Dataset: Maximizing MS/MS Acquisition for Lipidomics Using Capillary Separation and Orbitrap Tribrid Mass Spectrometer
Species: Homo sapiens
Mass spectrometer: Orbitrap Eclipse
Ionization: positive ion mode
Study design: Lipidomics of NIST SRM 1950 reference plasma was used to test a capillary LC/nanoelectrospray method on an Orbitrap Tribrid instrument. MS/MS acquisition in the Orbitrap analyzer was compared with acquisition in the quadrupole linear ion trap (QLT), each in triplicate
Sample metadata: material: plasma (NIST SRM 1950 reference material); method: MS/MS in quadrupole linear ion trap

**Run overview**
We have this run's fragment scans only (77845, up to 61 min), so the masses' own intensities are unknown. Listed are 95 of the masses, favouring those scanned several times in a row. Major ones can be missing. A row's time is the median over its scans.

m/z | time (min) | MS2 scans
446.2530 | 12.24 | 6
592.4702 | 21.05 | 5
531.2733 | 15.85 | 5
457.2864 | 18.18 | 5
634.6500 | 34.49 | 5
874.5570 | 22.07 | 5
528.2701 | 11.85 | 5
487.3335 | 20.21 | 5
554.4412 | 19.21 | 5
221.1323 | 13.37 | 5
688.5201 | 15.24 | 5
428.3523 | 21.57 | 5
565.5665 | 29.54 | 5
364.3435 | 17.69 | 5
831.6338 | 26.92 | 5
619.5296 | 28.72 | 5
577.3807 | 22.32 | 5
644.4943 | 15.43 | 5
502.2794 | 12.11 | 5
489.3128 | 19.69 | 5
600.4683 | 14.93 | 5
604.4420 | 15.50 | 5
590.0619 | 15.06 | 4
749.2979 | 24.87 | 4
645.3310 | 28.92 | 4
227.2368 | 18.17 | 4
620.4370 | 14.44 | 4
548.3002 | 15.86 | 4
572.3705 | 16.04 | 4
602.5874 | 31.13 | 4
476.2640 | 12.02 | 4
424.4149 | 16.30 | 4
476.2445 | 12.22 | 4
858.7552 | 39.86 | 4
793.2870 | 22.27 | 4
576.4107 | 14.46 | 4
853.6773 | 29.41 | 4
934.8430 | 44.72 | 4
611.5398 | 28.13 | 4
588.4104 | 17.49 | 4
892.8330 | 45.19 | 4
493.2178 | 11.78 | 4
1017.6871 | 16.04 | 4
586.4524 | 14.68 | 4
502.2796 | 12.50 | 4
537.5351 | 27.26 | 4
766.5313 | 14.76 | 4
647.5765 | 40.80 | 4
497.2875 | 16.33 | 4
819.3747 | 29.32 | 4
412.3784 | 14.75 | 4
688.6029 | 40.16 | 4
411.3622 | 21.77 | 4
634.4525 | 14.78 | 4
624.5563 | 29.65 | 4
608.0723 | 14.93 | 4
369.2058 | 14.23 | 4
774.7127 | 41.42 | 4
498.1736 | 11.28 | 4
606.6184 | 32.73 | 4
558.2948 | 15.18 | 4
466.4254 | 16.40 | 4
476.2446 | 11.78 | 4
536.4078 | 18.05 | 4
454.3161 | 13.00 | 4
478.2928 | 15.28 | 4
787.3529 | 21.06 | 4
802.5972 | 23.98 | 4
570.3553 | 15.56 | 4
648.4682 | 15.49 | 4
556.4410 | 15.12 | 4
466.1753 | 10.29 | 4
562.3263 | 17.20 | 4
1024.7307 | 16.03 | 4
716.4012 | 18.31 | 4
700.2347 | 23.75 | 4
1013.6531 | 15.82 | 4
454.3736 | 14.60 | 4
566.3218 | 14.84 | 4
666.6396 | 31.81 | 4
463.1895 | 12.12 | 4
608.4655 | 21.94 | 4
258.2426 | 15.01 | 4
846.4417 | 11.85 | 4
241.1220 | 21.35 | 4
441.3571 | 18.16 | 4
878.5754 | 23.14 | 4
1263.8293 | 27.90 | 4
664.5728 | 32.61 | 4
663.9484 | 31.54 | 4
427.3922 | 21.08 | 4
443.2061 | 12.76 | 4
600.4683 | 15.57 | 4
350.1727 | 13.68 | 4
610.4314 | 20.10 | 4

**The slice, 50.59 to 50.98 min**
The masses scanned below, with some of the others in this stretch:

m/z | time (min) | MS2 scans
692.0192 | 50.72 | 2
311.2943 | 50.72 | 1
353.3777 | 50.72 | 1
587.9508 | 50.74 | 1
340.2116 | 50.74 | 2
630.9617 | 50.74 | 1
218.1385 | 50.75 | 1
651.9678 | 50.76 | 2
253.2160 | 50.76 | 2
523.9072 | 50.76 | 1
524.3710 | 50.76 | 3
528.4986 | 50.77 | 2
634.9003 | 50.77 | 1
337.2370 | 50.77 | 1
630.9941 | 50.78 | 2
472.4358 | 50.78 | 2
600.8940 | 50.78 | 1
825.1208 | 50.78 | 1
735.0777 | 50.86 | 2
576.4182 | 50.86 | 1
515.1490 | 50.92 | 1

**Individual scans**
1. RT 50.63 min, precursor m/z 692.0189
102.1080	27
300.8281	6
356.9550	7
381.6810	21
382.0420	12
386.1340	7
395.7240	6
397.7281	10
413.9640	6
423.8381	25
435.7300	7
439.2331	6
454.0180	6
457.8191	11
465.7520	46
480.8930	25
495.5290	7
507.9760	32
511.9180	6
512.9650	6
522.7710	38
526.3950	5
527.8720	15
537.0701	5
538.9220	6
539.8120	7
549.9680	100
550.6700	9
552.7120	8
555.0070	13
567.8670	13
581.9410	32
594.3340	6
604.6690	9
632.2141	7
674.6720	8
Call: Reads as inorganic or metal-containing ion.

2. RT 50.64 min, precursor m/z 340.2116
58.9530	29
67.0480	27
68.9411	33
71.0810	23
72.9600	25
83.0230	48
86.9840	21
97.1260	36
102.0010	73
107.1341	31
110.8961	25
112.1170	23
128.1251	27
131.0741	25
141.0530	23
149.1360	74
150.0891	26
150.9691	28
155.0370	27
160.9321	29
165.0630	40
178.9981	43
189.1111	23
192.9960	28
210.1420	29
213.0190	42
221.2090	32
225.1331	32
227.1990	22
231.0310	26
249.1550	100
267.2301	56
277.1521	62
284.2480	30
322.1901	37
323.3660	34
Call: Ion formula probably C18H30NO5+.

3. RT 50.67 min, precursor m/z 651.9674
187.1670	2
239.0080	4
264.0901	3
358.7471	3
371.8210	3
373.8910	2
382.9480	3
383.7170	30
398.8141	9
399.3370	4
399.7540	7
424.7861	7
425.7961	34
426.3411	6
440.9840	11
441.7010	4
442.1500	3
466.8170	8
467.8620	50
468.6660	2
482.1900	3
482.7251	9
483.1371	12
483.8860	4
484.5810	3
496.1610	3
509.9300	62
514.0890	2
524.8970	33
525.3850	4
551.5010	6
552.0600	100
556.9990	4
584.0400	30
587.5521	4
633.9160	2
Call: Reads as inorganic or metal-containing ion.

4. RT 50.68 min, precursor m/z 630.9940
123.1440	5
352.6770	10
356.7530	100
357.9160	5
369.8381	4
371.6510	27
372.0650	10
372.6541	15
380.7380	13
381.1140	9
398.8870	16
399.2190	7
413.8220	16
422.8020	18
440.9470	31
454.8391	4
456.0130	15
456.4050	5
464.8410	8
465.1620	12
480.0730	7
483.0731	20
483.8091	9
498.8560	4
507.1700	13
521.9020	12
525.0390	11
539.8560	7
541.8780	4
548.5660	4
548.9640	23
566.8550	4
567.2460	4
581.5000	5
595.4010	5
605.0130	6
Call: Reads as inorganic or metal-containing ion.

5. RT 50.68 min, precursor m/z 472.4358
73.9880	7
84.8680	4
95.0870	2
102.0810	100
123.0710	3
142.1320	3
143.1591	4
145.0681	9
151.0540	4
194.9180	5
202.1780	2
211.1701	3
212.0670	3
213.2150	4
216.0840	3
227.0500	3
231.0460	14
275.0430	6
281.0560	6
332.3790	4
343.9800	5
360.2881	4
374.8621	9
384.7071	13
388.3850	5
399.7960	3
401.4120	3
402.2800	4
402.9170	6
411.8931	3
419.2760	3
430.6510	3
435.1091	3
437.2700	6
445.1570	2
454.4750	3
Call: Ion formula probably C28H58NO4+. This scan alone may not settle the call. Much of the strong signal is not assigned to this ion.

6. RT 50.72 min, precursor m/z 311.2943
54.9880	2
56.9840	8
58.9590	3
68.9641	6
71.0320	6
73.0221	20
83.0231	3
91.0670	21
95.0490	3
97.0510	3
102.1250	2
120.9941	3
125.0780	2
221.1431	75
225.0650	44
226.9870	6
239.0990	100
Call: Ion formula probably C20H39O2+. Much of the strong signal is not assigned to this ion.

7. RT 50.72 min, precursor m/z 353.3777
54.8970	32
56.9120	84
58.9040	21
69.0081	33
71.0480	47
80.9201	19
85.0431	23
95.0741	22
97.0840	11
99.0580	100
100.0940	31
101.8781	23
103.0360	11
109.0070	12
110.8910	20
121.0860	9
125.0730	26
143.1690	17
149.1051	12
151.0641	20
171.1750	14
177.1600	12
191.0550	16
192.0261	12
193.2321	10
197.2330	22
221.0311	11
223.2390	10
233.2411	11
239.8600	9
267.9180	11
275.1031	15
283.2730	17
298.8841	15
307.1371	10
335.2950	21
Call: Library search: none. Formula: undetermined.

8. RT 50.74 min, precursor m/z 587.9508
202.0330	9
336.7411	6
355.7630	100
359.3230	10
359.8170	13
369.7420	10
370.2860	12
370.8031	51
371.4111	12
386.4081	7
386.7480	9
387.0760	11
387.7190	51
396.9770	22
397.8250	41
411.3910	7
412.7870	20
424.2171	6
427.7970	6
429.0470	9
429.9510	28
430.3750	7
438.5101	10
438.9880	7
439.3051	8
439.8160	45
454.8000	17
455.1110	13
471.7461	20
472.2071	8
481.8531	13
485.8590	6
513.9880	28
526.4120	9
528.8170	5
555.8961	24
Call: Reads as inorganic or metal-containing ion.

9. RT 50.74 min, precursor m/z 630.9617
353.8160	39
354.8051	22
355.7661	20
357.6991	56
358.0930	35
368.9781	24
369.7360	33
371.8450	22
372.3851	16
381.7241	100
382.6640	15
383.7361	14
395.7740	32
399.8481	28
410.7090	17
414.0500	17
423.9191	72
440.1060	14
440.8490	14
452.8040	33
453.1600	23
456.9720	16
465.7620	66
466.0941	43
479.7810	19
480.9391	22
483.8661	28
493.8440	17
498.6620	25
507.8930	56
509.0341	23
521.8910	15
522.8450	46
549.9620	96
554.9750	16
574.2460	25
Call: Reads as inorganic or metal-containing ion.

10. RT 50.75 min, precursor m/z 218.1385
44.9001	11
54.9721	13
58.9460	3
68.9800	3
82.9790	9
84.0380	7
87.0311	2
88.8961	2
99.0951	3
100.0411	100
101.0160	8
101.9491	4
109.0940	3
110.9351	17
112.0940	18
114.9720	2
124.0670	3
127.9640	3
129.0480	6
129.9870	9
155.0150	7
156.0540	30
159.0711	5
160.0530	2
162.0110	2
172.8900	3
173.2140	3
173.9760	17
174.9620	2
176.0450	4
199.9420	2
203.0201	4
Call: Ion formula probably C10H20NO4+. Much of the strong signal is not assigned to this ion.

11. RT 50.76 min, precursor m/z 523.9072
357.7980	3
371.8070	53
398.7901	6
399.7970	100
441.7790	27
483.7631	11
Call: Reads as inorganic or metal-containing ion.

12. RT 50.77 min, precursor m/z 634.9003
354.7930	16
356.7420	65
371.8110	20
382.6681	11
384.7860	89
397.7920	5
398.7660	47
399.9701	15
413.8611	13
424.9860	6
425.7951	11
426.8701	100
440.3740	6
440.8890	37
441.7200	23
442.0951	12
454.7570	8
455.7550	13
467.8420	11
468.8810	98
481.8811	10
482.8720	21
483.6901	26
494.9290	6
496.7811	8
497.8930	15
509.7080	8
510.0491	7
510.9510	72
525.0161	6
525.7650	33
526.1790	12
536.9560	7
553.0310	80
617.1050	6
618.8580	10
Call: Reads as inorganic or metal-containing ion.

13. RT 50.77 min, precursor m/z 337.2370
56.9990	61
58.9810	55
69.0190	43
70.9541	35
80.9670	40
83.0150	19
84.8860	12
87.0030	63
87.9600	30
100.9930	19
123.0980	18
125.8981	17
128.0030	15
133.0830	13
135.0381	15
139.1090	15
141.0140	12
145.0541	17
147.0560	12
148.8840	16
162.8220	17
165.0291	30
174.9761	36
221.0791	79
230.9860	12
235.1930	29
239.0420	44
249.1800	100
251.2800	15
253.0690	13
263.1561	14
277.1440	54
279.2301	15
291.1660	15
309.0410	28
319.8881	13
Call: Ion formula probably C20H33O4+. Much of the strong signal is not assigned to this ion.

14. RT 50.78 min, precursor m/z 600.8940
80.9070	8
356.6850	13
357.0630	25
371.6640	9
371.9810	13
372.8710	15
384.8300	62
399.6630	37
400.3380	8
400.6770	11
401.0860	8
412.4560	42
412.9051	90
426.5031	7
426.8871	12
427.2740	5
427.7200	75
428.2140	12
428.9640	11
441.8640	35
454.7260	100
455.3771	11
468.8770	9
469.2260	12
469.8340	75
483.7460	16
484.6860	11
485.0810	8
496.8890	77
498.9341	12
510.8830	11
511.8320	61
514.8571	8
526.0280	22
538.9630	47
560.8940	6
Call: Reads as inorganic or metal-containing ion.

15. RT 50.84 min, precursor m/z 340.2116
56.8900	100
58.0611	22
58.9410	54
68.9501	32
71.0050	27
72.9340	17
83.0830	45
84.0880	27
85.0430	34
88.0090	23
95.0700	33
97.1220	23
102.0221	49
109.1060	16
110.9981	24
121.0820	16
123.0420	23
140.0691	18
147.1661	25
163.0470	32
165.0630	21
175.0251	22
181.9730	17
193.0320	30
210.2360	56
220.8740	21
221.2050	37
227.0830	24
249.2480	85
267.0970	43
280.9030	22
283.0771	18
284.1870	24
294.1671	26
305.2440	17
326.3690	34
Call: Ion formula probably C18H30NO5+.

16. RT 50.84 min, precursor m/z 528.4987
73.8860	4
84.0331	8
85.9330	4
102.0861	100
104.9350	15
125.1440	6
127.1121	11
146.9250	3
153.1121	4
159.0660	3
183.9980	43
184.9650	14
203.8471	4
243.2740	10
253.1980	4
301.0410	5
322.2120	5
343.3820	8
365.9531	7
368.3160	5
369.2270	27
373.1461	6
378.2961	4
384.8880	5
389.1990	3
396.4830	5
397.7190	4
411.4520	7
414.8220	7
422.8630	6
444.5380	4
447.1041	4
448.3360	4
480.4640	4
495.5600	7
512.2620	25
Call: Ion formula probably C32H66NO4+. Much of the strong signal is not assigned to this ion.

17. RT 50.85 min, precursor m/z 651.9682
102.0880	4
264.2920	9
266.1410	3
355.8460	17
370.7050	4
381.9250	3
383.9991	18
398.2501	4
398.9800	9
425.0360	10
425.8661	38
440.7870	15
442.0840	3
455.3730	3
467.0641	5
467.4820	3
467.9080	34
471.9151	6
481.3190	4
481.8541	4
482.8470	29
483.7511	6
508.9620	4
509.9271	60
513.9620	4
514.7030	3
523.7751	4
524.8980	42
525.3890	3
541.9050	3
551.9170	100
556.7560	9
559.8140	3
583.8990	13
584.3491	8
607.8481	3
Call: Reads as inorganic or metal-containing ion.

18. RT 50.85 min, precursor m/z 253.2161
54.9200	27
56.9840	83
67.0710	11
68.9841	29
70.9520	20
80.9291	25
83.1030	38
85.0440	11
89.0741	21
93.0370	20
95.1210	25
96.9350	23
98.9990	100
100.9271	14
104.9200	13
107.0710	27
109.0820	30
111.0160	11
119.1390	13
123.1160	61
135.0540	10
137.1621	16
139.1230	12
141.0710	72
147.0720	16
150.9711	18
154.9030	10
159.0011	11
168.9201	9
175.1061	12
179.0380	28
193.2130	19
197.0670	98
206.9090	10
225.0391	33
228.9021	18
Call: Ion formula probably C16H29O2+. Much of the strong signal is not assigned to this ion.

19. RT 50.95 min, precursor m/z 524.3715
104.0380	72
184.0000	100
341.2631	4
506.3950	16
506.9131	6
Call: Ion formula probably C26H55NO7P+. Class: Glycerophospholipids.
Assigned peaks:
  184.0000 C3H7NO6P+

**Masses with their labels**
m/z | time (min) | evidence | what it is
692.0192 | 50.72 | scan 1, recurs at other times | probably an inorganic or metal-containing ion (perhaps background, or a peak's tail)
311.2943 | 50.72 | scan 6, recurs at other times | tentatively C20H39O2+ (the spectrum may be mixed) (perhaps background, or a peak's tail)
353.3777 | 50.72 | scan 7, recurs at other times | unknown (perhaps background, or a peak's tail)
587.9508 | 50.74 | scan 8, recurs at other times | probably an inorganic or metal-containing ion (perhaps background, or a peak's tail)
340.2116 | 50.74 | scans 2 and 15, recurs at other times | tentatively C18H30NO5+ (perhaps background, or a peak's tail)
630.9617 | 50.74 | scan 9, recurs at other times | probably an inorganic or metal-containing ion (perhaps background, or a peak's tail)
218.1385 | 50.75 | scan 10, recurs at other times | tentatively C10H20NO4+ (the spectrum may be mixed) (perhaps background, or a peak's tail)
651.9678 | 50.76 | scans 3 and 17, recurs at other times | probably an inorganic or metal-containing ion (perhaps background, or a peak's tail)
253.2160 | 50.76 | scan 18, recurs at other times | tentatively C16H29O2+ (the spectrum may be mixed) (perhaps background, or a peak's tail)
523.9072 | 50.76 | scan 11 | probably an inorganic or metal-containing ion
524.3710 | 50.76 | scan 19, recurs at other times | tentatively C26H55NO7P+ (perhaps background, or a peak's tail)
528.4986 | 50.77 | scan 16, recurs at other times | tentatively C32H66NO4+ (the spectrum may be mixed) (perhaps background, or a peak's tail)
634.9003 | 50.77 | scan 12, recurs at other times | probably an inorganic or metal-containing ion (perhaps background, or a peak's tail)
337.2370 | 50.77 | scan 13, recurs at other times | tentatively C20H33O4+ (the spectrum may be mixed) (perhaps background, or a peak's tail)
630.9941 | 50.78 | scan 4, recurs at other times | probably an inorganic or metal-containing ion (perhaps background, or a peak's tail)
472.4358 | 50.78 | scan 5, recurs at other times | tentatively C28H58NO4+ (the spectrum may be mixed) (perhaps background, or a peak's tail)
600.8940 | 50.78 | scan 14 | probably an inorganic or metal-containing ion
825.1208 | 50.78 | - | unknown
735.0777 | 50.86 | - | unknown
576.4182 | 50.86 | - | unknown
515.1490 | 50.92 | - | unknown